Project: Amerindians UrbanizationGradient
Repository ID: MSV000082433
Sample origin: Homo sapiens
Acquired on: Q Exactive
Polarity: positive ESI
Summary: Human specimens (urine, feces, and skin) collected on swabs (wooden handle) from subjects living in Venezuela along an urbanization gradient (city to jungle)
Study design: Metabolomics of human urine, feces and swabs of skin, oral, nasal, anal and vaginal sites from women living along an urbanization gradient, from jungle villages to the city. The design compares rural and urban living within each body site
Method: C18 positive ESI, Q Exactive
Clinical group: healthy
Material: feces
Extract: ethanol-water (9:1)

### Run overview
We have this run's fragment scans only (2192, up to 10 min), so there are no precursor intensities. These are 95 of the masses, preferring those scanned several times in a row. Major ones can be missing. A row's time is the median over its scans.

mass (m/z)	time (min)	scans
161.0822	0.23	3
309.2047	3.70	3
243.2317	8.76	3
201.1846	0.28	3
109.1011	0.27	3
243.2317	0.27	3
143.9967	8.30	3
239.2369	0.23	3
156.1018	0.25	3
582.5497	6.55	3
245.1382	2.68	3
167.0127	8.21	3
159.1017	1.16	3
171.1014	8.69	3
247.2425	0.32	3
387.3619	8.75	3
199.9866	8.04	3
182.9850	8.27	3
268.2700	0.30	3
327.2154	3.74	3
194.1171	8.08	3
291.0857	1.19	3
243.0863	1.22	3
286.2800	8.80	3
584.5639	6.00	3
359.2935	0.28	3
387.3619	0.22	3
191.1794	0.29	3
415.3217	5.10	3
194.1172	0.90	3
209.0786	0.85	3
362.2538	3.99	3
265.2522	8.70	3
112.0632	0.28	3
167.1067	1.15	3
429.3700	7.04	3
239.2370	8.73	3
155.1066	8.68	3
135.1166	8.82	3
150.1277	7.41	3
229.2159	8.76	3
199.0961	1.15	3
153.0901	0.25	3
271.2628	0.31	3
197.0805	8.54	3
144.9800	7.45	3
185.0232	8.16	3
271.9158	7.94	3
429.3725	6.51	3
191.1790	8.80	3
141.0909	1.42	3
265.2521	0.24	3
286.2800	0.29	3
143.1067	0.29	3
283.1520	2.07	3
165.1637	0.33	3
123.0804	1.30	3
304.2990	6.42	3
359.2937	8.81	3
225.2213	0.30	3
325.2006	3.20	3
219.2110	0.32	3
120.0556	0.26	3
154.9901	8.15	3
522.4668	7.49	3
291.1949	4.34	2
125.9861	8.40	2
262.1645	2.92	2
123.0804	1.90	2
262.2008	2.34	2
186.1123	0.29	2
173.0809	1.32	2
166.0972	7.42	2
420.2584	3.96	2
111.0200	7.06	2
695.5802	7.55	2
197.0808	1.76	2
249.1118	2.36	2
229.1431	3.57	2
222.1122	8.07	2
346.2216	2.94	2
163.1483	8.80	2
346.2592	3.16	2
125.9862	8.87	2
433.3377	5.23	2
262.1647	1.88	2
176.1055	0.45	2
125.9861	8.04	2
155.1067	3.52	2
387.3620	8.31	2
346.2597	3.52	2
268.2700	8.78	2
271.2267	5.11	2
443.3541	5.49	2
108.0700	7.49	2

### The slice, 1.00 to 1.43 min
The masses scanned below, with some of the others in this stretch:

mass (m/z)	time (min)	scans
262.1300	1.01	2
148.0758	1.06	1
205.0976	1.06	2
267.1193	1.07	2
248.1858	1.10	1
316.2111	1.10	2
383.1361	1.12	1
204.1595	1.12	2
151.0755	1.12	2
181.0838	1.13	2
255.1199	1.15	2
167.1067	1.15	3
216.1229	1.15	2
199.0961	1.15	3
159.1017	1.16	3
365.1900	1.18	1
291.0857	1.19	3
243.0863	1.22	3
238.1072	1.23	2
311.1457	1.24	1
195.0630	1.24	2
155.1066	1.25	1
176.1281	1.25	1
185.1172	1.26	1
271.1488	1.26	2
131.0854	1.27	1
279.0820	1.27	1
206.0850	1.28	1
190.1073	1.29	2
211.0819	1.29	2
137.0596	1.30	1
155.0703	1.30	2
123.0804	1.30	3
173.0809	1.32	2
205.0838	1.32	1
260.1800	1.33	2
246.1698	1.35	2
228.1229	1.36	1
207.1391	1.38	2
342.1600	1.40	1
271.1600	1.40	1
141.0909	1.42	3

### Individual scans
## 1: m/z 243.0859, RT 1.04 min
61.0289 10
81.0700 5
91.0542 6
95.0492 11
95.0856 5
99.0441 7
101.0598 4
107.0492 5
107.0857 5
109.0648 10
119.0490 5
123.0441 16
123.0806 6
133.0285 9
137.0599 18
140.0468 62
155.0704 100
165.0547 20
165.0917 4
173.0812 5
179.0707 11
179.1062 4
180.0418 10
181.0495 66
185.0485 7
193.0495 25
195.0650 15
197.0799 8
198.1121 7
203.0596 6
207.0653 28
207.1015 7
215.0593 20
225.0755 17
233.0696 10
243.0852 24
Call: Likely formula C11H14O6 ([M+H]+, ion C11H15O6+). (p = 0.98).
Peak formulas, by exact mass:
- m/z 243.0852 C11H15O6+ precursor
- m/z 225.0755 C11H13O5+ (loss of H2O)
- m/z 207.0653 C11H11O4+ (loss of 2 H2O)
- m/z 197.0799 C10H13O4+ (loss of CH2O2)
- m/z 195.0650 C10H11O4+ (loss of CH4O2)
- m/z 193.0495 C10H9O4+
- m/z 181.0495 C9H9O4+ (loss of C2H6O2)
- m/z 180.0418 C9H8O4+•
- m/z 179.0707 C10H11O3+ (loss of CH2O2 + H2O)
- m/z 173.0812 C8H13O4+ (loss of C3H2O2)
- m/z 165.0917 C10H13O2+ (loss of CH2O4)
- m/z 165.0547 C9H9O3+ (loss of C2H6O3)
- m/z 155.0704 C8H11O3+ (loss of C3H4O3)
- m/z 140.0468 C7H8O3+•
- m/z 137.0599 C8H9O2+ (loss of C3H6O4)
- m/z 133.0285 C8H5O2+
- m/z 123.0806 C8H11O+ (loss of C3H4O5)
- m/z 123.0441 C7H7O2+ (loss of C4H8O4)
- m/z 119.0490 C8H7O+ (loss of C3H8O5)
- m/z 109.0648 C7H9O+ (loss of C4H6O5)
- m/z 107.0857 C8H11+ (loss of C3H4O6)
- m/z 107.0492 C7H7O+ (loss of C4H8O5)
- m/z 101.0598 C5H9O2+ (loss of C6H6O4)
- m/z 99.0441 C5H7O2+ (loss of C6H8O4)
- m/z 95.0856 C7H11+ (loss of C4H4O6)
- m/z 95.0492 C6H7O+ (loss of C5H8O5)
- m/z 91.0542 C7H7+ (loss of C4H8O6)
- m/z 81.0700 C6H9+ (loss of C5H6O6)
- m/z 61.0289 C2H5O2+ (loss of C9H10O4)
Chance of each structure for C11H14O6 [M+H]+:
- 2,3-dihydroxy-1-(4-hydroxy-3,5-dimethoxyphenyl)propan-1-one, COc1cc(C(=O)C(O)CO)cc(OC)c1O (48%)
- methyl 2-hydroxy-2-(4-hydroxy-3,5-dimethoxyphenyl)acetate, COC(=O)C(O)c1cc(OC)c(O)c(OC)c1 (4%)
- none of these (48%)

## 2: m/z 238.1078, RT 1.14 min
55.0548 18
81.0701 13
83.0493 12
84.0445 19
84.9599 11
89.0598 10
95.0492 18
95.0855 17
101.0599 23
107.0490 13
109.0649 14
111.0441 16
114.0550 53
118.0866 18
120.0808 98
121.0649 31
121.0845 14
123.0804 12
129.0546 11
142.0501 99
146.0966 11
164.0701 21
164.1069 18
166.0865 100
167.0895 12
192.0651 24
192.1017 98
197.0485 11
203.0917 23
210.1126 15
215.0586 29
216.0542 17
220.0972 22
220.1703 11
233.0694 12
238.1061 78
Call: [M+H]+ of C12H15NO4; a weak lead is N-lactoyl-phenylalanine, CC(O)C(=O)NC(Cc1ccccc1)C(=O)O or something close to it. (p = 0.56).
Peak formulas, by exact mass:
- m/z 238.1061 C12H16NO4+ precursor
- m/z 220.0972 C12H14NO3+ (loss of H2O)
- m/z 210.1126 C11H16NO3+ (loss of CO)
- m/z 192.1017 C11H14NO2+ (loss of CH2O2)
- m/z 192.0651 C10H10NO3+ (loss of C2H6O)
- m/z 166.0865 C9H12NO2+ (loss of C3H4O2)
- m/z 164.1069 C10H14NO+ (loss of C2H2O3)
- m/z 164.0701 C9H10NO2+ (loss of C3H6O2)
- m/z 146.0966 C10H12N+ (loss of C2H4O4)
- m/z 142.0501 C6H8NO3+ (loss of C6H8O)
- m/z 129.0546 C6H9O3+ (loss of C6H7NO)
- m/z 123.0804 C8H11O+ (loss of C4H5NO3)
- m/z 121.0649 C8H9O+ (loss of C4H7NO3)
- m/z 120.0808 C8H10N+ (loss of C4H6O4)
- m/z 118.0866 C5H12NO2+ (loss of C7H4O2)
- m/z 114.0550 C5H8NO2+ (loss of C7H8O2)
- m/z 111.0441 C6H7O2+ (loss of C6H9NO2)
- m/z 109.0649 C7H9O+ (loss of C5H7NO3)
- m/z 107.0490 C7H7O+ (loss of C5H9NO3)
- m/z 101.0599 C5H9O2+ (loss of C7H7NO2)
- m/z 95.0855 C7H11+ (loss of C5H5NO4)
- m/z 95.0492 C6H7O+ (loss of C6H9NO3)
- m/z 89.0598 C4H9O2+ (loss of C8H7NO2)
- m/z 84.0445 C4H6NO+ (loss of C8H10O3)
- m/z 83.0493 C5H7O+ (loss of C7H9NO3)
- m/z 81.0701 C6H9+ (loss of C6H7NO4)
- m/z 55.0548 C4H7+ (loss of C8H9NO4)
Chance of each structure for C12H15NO4 [M+H]+:
- N-lactoyl-phenylalanine, CC(O)C(=O)NC(Cc1ccccc1)C(=O)O (42%)
- 1-carboxyethylphenylalanine, CC(NC(Cc1ccccc1)C(=O)O)C(=O)O (4%)
- none of these (54%)

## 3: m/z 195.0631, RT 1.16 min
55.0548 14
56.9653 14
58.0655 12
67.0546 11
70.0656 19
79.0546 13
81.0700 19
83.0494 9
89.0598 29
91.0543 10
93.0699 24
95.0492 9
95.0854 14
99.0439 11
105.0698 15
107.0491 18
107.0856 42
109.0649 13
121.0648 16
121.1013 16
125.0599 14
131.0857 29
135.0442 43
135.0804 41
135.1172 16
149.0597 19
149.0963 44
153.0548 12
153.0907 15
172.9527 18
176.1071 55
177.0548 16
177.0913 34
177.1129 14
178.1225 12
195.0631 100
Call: By mass alone: 105.0698 C8H9+, 95.0854 C7H11+, 93.0699 C7H9+, 89.0598 C4H9O2+, 81.0700 C6H9+, 79.0546 C6H7+, 67.0546 C5H7+, 58.0655 C3H8N+, 55.0548 C4H7+. Often a marker: 89.0598 (polyethylene glycol unit); isomers are possible.

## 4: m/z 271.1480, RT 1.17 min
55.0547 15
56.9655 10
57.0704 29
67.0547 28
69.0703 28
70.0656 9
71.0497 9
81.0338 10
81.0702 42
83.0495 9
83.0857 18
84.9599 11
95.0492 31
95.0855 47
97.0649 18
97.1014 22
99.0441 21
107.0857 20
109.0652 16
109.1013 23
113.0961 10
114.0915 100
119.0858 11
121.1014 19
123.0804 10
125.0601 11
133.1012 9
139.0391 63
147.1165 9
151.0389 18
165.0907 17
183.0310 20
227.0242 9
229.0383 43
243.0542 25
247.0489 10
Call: By mass alone: 147.1165 C11H15+, 125.0601 C7H9O2+, 119.0858 C9H11+, 109.1013 C8H13+, 109.0652 C7H9O+, 107.0857 C8H11+, 97.1014 C7H13+, 95.0855 C7H11+, 83.0857 C6H11+, 83.0495 C5H7O+, 81.0702 C6H9+, 81.0338 C5H5O+, 71.0497 C4H7O+, 70.0656 C4H8N+, 69.0703 C5H9+, 67.0547 C5H7+, 57.0704 C4H9+, 55.0547 C4H7+.

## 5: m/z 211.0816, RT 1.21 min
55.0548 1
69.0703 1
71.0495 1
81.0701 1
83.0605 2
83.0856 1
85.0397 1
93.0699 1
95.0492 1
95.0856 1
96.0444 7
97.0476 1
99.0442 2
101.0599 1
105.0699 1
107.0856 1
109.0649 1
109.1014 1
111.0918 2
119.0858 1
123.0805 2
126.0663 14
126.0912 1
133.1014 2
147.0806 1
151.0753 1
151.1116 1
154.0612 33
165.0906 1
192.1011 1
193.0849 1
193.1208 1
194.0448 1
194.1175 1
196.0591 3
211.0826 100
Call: Likely formula C8H10N4O3 ([M+H]+, ion C8H11N4O3+). (p = 0.98).
Peak formulas, by exact mass:
- m/z 211.0826 C8H11N4O3+ precursor
- m/z 154.0612 C6H8N3O2+ (loss of C2H3NO)
- m/z 126.0663 C5H8N3O+ (loss of C3H3NO2)
- m/z 111.0918 C6H11N2+ (loss of C2N2O3)
- m/z 99.0442 C5H7O2+ (loss of C3H4N4O)
- m/z 96.0444 C5H6NO+ (loss of C3H5N3O2)
- m/z 95.0492 C6H7O+ (loss of C2H4N4O2)
- m/z 83.0605 C4H7N2+ (loss of C4H4N2O3)
- m/z 69.0703 C5H9+ (loss of C3H2N4O3)
Chance of each structure for C8H10N4O3 [M+H]+:
- 1,3,7-trimethyluric acid, Cn1c(=O)c2c(nc(O)n2C)n(C)c1=O (27%)
- 1,7,9-trimethyl-3H-purine-2,6,8-trione, Cn1c(=O)[nH]c2c(c1=O)n(C)c(=O)n2C (15%)
- 1,3,9-trimethyluric acid, Cn1c(=O)c2[nH]c(=O)n(C)c2n(C)c1=O (7%)
- none of these (51%)

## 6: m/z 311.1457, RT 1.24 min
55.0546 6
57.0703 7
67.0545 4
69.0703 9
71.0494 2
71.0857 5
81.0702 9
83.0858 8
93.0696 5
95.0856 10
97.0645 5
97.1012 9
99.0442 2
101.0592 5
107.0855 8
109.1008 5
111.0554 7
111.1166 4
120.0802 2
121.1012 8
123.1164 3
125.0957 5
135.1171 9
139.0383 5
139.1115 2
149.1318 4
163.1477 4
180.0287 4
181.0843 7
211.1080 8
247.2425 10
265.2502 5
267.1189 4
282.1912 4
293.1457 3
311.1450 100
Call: By mass alone: 149.1318 C11H17+, 123.1164 C9H15+, 120.0802 C8H10N+, 111.1166 C8H15+, 111.0554 C5H7N2O+, 109.1008 C8H13+, 107.0855 C8H11+, 97.1012 C7H13+, 95.0856 C7H11+, 93.0696 C7H9+, 83.0858 C6H11+, 81.0702 C6H9+, 71.0857 C5H11+, 69.0703 C5H9+, 67.0545 C5H7+, 57.0703 C4H9+, 55.0546 C4H7+. Often a marker: 120.0802 (phenylalanine immonium); isomers are possible.

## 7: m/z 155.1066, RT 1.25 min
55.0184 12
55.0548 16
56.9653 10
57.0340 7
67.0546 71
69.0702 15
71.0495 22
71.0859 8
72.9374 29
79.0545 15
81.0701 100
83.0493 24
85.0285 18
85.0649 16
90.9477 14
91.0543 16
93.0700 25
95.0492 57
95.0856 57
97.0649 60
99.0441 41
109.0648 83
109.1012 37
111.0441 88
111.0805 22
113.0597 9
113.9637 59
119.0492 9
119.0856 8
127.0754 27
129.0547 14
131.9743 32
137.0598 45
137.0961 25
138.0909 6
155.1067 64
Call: Likely formula C9H14O2 ([M+H]+, ion C9H15O2+). (p = 0.95).
Peak formulas, by exact mass:
- m/z 155.1067 C9H15O2+ precursor
- m/z 137.0961 C9H13O+ (loss of H2O)
- m/z 127.0754 C7H11O2+ (loss of C2H4)
- m/z 119.0856 C9H11+ (loss of 2 H2O)
- m/z 113.0597 C6H9O2+ (loss of C3H6)
- m/z 111.0805 C7H11O+ (loss of C2H4O)
- m/z 111.0441 C6H7O2+ (loss of C3H8)
- m/z 109.1012 C8H13+ (loss of CH2O2)
- m/z 109.0648 C7H9O+ (loss of C2H6O)
- m/z 99.0441 C5H7O2+ (loss of C4H8)
- m/z 97.0649 C6H9O+ (loss of C3H6O)
- m/z 95.0856 C7H11+ (loss of C2H4O2)
- m/z 95.0492 C6H7O+ (loss of C3H8O)
- m/z 93.0700 C7H9+ (loss of C2H6O2)
- m/z 91.0543 C7H7+
- m/z 85.0649 C5H9O+ (loss of C4H6O)
- m/z 85.0285 C4H5O2+ (loss of C5H10)
- m/z 83.0493 C5H7O+ (loss of C4H8O)
- m/z 81.0701 C6H9+ (loss of C3H6O2)
- m/z 79.0545 C6H7+ (loss of C3H8O2)
- m/z 71.0859 C5H11+ (loss of C4H4O2)
- m/z 71.0495 C4H7O+ (loss of C5H8O)
- m/z 69.0702 C5H9+ (loss of C4H6O2)
- m/z 67.0546 C5H7+ (loss of C4H8O2)
- m/z 57.0340 C3H5O+ (loss of C6H10O)
- m/z 55.0548 C4H7+ (loss of C5H8O2)
- m/z 55.0184 C3H3O+ (loss of C6H12O)
Chance of each structure for C9H14O2 [M+H]+:
- 4-methyloct-3-ene-2,7-dione, CC(=O)C=C(C)CCC(C)=O (6%)
- 3-methyloct-3-ene-2,7-dione, CC(=O)CCC=C(C)C(C)=O (6%)
- none of these (88%)

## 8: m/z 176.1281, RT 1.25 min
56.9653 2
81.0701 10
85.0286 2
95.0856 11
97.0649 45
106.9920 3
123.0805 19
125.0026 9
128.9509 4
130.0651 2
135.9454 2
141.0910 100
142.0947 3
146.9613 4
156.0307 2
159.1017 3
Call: Likely formula C8H14O3 ([M+NH4]+, ion C8H18NO3+). (p = 0.96).
Peak formulas, by exact mass:
- m/z 141.0910 C8H13O2+ (loss of H2O + NH3)
- m/z 123.0805 C8H11O+ (loss of 2 H2O + NH3)
- m/z 97.0649 C6H9O+
- m/z 95.0856 C7H11+
- m/z 81.0701 C6H9+
Chance of each structure for C8H14O3 [M+NH4]+:
- 5-ethyl-5-[(1R)-1-hydroxyethyl]oxolan-2-one, CCC1(C(C)O)CCC(=O)O1 (5%)
- 4-ethyl-5-oxohexanoic acid, CCC(CCC(=O)O)C(C)=O (5%)
- 6-(1-hydroxyethyl)-5-methyloxan-2-one, CC(O)C1OC(=O)CCC1C (4%)
- none of these (86%)

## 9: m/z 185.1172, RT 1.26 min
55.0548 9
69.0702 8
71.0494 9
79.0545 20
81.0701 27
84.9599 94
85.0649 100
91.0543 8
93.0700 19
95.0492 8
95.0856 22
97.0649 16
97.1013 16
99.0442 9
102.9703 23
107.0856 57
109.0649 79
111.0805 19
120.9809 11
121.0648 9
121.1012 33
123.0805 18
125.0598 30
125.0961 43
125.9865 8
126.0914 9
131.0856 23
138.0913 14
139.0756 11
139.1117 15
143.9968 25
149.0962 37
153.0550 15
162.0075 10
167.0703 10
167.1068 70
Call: Likely formula C10H16O3 ([M+H]+, ion C10H17O3+). (p = 0.84).
Peak formulas, by exact mass:
- m/z 167.1068 C10H15O2+ (loss of H2O)
- m/z 149.0962 C10H13O+ (loss of 2 H2O)
- m/z 139.1117 C9H15O+ (loss of CH2O2)
- m/z 139.0756 C8H11O2+ (loss of C2H6O)
- m/z 131.0856 C10H11+ (loss of 3 H2O)
- m/z 125.0598 C7H9O2+ (loss of C3H8O)
- m/z 123.0805 C8H11O+ (loss of C2H6O2)
- m/z 121.0648 C8H9O+
- m/z 111.0805 C7H11O+ (loss of C3H6O2)
- m/z 109.0649 C7H9O+ (loss of C3H8O2)
- m/z 107.0856 C8H11+ (loss of C2H6O3)
- m/z 99.0442 C5H7O2+ (loss of C5H10O)
- m/z 97.1013 C7H13+ (loss of C3H4O3)
- m/z 97.0649 C6H9O+ (loss of C4H8O2)
- m/z 95.0856 C7H11+ (loss of C3H6O3)
- m/z 95.0492 C6H7O+ (loss of C4H10O2)
- m/z 93.0700 C7H9+ (loss of C3H8O3)
- m/z 91.0543 C7H7+
- m/z 85.0649 C5H9O+ (loss of C5H8O2)
- m/z 81.0701 C6H9+ (loss of C4H8O3)
- m/z 79.0545 C6H7+ (loss of C4H10O3)
- m/z 71.0494 C4H7O+ (loss of C6H10O2)
- m/z 69.0702 C5H9+ (loss of C5H8O3)
- m/z 55.0548 C4H7+ (loss of C6H10O3)

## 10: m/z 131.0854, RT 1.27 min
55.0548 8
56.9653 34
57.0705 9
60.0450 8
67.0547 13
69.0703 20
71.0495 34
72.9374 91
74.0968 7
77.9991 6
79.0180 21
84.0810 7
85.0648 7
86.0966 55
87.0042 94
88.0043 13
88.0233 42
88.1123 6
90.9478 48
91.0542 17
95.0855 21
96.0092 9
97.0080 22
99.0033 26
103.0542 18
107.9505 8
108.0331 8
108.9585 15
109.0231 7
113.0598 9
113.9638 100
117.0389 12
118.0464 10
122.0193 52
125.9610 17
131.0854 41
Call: Losses from the precursor: C2H4 to 103.0542. By mass alone: 103.0542 C8H7+, 91.0542 C7H7+, 69.0703 C5H9+, 67.0547 C5H7+, 57.0705 C4H9+, 55.0548 C4H7+. Often a marker: 91.0542 (benzyl or tropylium); isomers are possible.

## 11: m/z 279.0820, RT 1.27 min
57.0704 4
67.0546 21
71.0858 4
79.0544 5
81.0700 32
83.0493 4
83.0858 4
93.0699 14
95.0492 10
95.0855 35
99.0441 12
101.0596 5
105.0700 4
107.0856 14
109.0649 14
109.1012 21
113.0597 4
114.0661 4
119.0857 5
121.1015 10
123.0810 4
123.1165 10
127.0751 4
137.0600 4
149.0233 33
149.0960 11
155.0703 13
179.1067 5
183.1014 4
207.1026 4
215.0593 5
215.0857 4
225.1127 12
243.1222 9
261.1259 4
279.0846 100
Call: By mass alone: 123.1165 C9H15+, 123.0810 C8H11O+, 119.0857 C9H11+, 109.1012 C8H13+, 107.0856 C8H11+, 95.0855 C7H11+, 93.0699 C7H9+, 83.0858 C6H11+, 79.0544 C6H7+, 71.0858 C5H11+, 67.0546 C5H7+, 57.0704 C4H9+. Tentative formulas, best first: C9H15N2O8+, score 0.50.

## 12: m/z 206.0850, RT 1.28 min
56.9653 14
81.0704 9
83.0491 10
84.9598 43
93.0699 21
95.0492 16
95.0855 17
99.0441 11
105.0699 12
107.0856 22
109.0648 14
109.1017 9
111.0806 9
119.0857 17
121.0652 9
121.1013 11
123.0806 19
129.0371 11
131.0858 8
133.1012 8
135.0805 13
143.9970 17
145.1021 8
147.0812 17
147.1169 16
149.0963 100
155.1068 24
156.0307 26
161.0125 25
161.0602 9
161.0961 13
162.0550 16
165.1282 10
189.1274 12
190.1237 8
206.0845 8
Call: By mass alone: 145.1021 C11H13+, 131.0858 C10H11+, 109.1017 C8H13+, 95.0855 C7H11+, 81.0704 C6H9+.

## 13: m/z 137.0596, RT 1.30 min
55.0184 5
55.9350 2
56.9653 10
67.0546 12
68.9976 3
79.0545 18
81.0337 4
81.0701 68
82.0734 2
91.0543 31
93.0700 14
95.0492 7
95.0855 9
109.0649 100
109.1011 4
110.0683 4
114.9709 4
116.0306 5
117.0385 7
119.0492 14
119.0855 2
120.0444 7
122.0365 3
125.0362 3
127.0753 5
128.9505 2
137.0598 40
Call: The ion is C8H9O2+. (p = 1.00).
Peak formulas, by exact mass:
- m/z 137.0598 C8H9O2+ precursor
- m/z 119.0492 C8H7O+ (loss of H2O)
- m/z 109.0649 C7H9O+ (loss of CO)
- m/z 95.0492 C6H7O+ (loss of C2H2O)
- m/z 93.0700 C7H9+ (loss of CO2)
- m/z 91.0543 C7H7+ (loss of CH2O2)
- m/z 81.0701 C6H9+ (loss of C2O2)
- m/z 79.0545 C6H7+ (loss of C2H2O2)
- m/z 67.0546 C5H7+ (loss of C3H2O2)
- m/z 55.0184 C3H3O+ (loss of C5H6O)

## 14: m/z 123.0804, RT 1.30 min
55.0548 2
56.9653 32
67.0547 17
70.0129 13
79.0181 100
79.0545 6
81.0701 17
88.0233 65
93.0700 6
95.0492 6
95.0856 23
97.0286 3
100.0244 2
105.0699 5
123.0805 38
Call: Appears at about the same time as scan 8, and together they fit one molecule, C8H14O3, as [M+NH4]+ there and [M+H-2H2O]+ here. So this ion is probably C8H11O+.
Peak formulas, by exact mass:
- m/z 123.0805 C8H11O+ precursor
- m/z 105.0699 C8H9+ (loss of H2O)
- m/z 95.0856 C7H11+ (loss of CO)
- m/z 95.0492 C6H7O+ (loss of C2H4)
- m/z 93.0700 C7H9+ (loss of CH2O)
- m/z 81.0701 C6H9+ (loss of C2H2O)
- m/z 79.0545 C6H7+ (loss of C2H4O)
- m/z 79.0181 C5H3O+ (loss of C3H8)
- m/z 67.0547 C5H7+ (loss of C3H4O)

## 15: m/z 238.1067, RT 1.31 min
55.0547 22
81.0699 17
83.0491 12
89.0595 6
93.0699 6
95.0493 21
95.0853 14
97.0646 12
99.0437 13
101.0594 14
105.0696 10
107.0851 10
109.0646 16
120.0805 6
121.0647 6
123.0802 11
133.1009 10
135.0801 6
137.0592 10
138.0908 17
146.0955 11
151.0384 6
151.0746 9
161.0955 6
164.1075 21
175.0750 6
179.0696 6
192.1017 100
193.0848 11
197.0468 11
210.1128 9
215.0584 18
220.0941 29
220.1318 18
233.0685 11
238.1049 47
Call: Likely formula C12H15NO4 ([M+H]+, ion C12H16NO4+). (p = 0.82).
Peak formulas, by exact mass:
- m/z 238.1049 C12H16NO4+ precursor
- m/z 210.1128 C11H16NO3+ (loss of CO)
- m/z 193.0848 C11H13O3+ (loss of CH3NO)
- m/z 192.1017 C11H14NO2+ (loss of CH2O2)
- m/z 179.0696 C10H11O3+ (loss of C2H5NO)
- m/z 175.0750 C11H11O2+ (loss of CH5NO2)
- m/z 164.1075 C10H14NO+ (loss of C2H2O3)
- m/z 161.0955 C11H13O+ (loss of CH3NO3)
- m/z 151.0746 C9H11O2+ (loss of C3H5NO2)
- m/z 151.0384 C8H7O3+ (loss of C4H9NO)
- m/z 146.0955 C10H12N+ (loss of C2H4O4)
- m/z 138.0908 C8H12NO+ (loss of C4H4O3)
- m/z 137.0592 C8H9O2+ (loss of C4H7NO2)
- m/z 135.0801 C9H11O+ (loss of C3H5NO3)
- m/z 123.0802 C8H11O+ (loss of C4H5NO3)
- m/z 121.0647 C8H9O+ (loss of C4H7NO3)
- m/z 120.0805 C8H10N+ (loss of C4H6O4)
- m/z 109.0646 C7H9O+ (loss of C5H7NO3)
- m/z 107.0851 C8H11+ (loss of C4H5NO4)
- m/z 105.0696 C8H9+ (loss of C4H7NO4)
- m/z 101.0594 C5H9O2+ (loss of C7H7NO2)
- m/z 99.0437 C5H7O2+ (loss of C7H9NO2)
- m/z 97.0646 C6H9O+ (loss of C6H7NO3)
- m/z 95.0853 C7H11+ (loss of C5H5NO4)
- m/z 95.0493 C6H7O+ (loss of C6H9NO3)
- m/z 93.0699 C7H9+ (loss of C5H7NO4)
- m/z 89.0595 C4H9O2+ (loss of C8H7NO2)
- m/z 83.0491 C5H7O+ (loss of C7H9NO3)
- m/z 81.0699 C6H9+ (loss of C6H7NO4)
- m/z 55.0547 C4H7+ (loss of C8H9NO4)
Chance of each structure for C12H15NO4 [M+H]+:
- CC(C(=O)O)N1C(=O)C2C3CCC(C3)C2C1=O (6%)
- CC(C)=CC=C1C=C(C(=O)O)NC(C(=O)O)C1 (5%)
- none of these (89%)

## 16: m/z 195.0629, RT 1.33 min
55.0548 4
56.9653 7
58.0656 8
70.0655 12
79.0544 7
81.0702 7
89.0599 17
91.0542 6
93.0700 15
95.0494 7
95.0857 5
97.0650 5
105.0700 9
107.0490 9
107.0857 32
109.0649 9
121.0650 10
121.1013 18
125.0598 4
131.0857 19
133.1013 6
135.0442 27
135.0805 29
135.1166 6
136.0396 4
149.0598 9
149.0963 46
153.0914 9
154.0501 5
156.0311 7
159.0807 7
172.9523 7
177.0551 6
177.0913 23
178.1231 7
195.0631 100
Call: By mass alone: 95.0857 C7H11+, 93.0700 C7H9+, 89.0599 C4H9O2+, 81.0702 C6H9+, 79.0544 C6H7+, 58.0656 C3H8N+, 55.0548 C4H7+. Often a marker: 89.0599 (polyethylene glycol unit); isomers are possible.

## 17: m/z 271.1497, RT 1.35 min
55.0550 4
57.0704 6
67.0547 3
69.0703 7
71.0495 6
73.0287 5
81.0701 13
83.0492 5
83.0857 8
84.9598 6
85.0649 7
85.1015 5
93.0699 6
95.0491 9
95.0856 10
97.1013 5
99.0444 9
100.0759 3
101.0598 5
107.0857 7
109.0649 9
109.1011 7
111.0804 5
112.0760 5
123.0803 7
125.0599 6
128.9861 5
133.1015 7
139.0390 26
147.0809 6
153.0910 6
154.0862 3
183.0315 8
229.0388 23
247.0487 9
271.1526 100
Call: Likely formula C12H24O5 ([M+Na]+, ion C12H24NaO5+). (p = 0.76).
Peak formulas, by exact mass:
- m/z 271.1526 C12H24NaO5+ precursor
- m/z 153.0910 C9H13O2+
- m/z 147.0809 C10H11O+
- m/z 125.0599 C7H9O2+
- m/z 123.0803 C8H11O+
- m/z 111.0804 C7H11O+
- m/z 109.1011 C8H13+
- m/z 109.0649 C7H9O+
- m/z 107.0857 C8H11+
- m/z 101.0598 C5H9O2+ (loss of C7H15NaO3)
- m/z 99.0444 C5H7O2+
- m/z 97.1013 C7H13+ (loss of C5H11NaO5)
- m/z 95.0856 C7H11+
- m/z 95.0491 C6H7O+
- m/z 93.0699 C7H9+
- m/z 85.1015 C6H13+ (loss of C6H11NaO5)
- m/z 85.0649 C5H9O+ (loss of C7H15NaO4)
- m/z 83.0857 C6H11+ (loss of C6H13NaO5)
- m/z 83.0492 C5H7O+
- m/z 81.0701 C6H9+
- m/z 73.0287 C3H5O2+ (loss of C9H19NaO3)
- m/z 71.0495 C4H7O+
- m/z 69.0703 C5H9+
- m/z 67.0547 C5H7+
- m/z 57.0704 C4H9+
- m/z 55.0550 C4H7+

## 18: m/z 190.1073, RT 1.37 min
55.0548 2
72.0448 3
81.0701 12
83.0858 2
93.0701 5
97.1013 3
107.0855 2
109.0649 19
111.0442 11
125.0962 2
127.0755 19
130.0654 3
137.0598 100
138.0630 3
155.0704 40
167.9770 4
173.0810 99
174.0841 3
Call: The ion is C8H16NO4+. (p = 1.00).
Peak formulas, by exact mass:
- m/z 173.0810 C8H13O4+ (loss of NH3)
- m/z 155.0704 C8H11O3+ (loss of H2O + NH3)
- m/z 137.0598 C8H9O2+ (loss of 2 H2O + NH3)
- m/z 127.0755 C7H11O2+ (loss of CH5NO2)
- m/z 111.0442 C6H7O2+
- m/z 109.0649 C7H9O+
- m/z 93.0701 C7H9+
- m/z 81.0701 C6H9+ (loss of C2H7NO4)

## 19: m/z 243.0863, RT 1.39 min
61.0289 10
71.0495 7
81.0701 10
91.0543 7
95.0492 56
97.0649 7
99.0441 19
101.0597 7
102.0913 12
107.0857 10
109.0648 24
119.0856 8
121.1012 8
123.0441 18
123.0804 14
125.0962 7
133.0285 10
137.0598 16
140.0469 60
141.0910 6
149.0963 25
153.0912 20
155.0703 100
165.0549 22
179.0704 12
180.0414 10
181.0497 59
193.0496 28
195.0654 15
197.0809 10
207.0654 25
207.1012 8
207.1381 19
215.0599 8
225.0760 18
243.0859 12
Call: Tentatively 2,3-dihydroxy-1-(4-hydroxy-3,5-dimethoxyphenyl)propan-1-one, COc1cc(C(=O)C(O)CO)cc(OC)c1O (C11H14O6, [M+H]+). (p = 0.60).
Peak formulas, by exact mass:
- m/z 243.0859 C11H15O6+ precursor
- m/z 225.0760 C11H13O5+ (loss of H2O)
- m/z 207.0654 C11H11O4+ (loss of 2 H2O)
- m/z 197.0809 C10H13O4+ (loss of CH2O2)
- m/z 195.0654 C10H11O4+ (loss of CH4O2)
- m/z 193.0496 C10H9O4+
- m/z 181.0497 C9H9O4+ (loss of C2H6O2)
- m/z 179.0704 C10H11O3+ (loss of CH2O2 + H2O)
- m/z 165.0549 C9H9O3+ (loss of C2H6O3)
- m/z 155.0703 C8H11O3+ (loss of C3H4O3)
- m/z 153.0912 C9H13O2+ (loss of C2H2O4)
- m/z 141.0910 C8H13O2+ (loss of C3H2O4)
- m/z 140.0469 C7H8O3+•
- m/z 137.0598 C8H9O2+ (loss of C3H6O4)
- m/z 133.0285 C8H5O2+
- m/z 123.0804 C8H11O+ (loss of C3H4O5)
- m/z 123.0441 C7H7O2+ (loss of C4H8O4)
- m/z 119.0856 C9H11+ (loss of C2H4O6)
- m/z 109.0648 C7H9O+ (loss of C4H6O5)
- m/z 107.0857 C8H11+ (loss of C3H4O6)
- m/z 101.0597 C5H9O2+ (loss of C6H6O4)
- m/z 99.0441 C5H7O2+ (loss of C6H8O4)
- m/z 97.0649 C6H9O+ (loss of C5H6O5)
- m/z 95.0492 C6H7O+ (loss of C5H8O5)
- m/z 91.0543 C7H7+ (loss of C4H8O6)
- m/z 81.0701 C6H9+ (loss of C5H6O6)
- m/z 71.0495 C4H7O+ (loss of C7H8O5)
- m/z 61.0289 C2H5O2+ (loss of C9H10O4)
Chance of each structure for C11H14O6 [M+H]+:
- 2,3-dihydroxy-1-(4-hydroxy-3,5-dimethoxyphenyl)propan-1-one, COc1cc(C(=O)C(O)CO)cc(OC)c1O (60%)
- methyl 2-hydroxy-2-(4-hydroxy-3,5-dimethoxyphenyl)acetate, COC(=O)C(O)c1cc(OC)c(O)c(OC)c1 (3%)
- none of these (37%)

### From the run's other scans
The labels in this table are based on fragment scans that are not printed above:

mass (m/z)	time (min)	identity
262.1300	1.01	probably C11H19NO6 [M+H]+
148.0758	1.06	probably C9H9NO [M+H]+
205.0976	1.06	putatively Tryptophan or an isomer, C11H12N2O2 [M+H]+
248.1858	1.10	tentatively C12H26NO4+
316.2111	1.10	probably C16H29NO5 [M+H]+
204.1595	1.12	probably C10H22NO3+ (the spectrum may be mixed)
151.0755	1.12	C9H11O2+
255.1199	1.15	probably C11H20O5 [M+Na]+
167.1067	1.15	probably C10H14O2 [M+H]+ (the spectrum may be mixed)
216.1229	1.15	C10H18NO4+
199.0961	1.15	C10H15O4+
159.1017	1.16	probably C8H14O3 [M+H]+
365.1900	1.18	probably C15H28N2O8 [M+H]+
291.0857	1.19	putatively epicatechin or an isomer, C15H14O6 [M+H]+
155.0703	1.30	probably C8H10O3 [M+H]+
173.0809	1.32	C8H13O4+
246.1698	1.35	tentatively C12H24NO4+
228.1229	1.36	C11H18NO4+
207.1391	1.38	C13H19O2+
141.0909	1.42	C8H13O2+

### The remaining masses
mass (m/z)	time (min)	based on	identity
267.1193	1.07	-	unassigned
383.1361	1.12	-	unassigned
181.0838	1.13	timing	probably [M+Na]+ of the molecule that gives 159.1017 (C8H14O3)
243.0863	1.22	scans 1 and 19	tentatively 2,3-dihydroxy-1-(4-hydroxy-3,5-dimethoxyphenyl)propan-1-one, C11H14O6 [M+H]+
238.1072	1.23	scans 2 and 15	tentatively N-lactoyl-phenylalanine or an isomer, C12H15NO4 [M+H]+
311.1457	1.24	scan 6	unassigned
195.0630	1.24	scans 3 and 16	unassigned
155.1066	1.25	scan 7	probably C9H14O2 [M+H]+
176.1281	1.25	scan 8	probably C8H14O3 [M+NH4]+
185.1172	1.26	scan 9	probably C10H16O3 [M+H]+
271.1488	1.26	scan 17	probably C12H24O5 [M+Na]+
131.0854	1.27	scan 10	unassigned
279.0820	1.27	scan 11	unassigned
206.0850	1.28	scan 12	unassigned
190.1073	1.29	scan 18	C8H16NO4+
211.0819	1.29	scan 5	probably C8H10N4O3 [M+H]+
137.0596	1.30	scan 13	C8H9O2+
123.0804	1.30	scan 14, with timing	probably [M+H-2H2O]+ of the molecule that gives 176.1281 (C8H14O3)
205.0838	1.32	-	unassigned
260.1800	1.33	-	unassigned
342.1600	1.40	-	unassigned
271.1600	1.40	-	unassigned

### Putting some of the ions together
- At 1.16 min, 2 masses probably come from one molecule, C8H14O3: 159.1017 [M+H]+ and 181.0838 [M+Na]+.
- At 1.25 min, 2 masses probably come from one molecule, C8H14O3: 176.1281 [M+NH4]+ and 123.0804 [M+H-2H2O]+.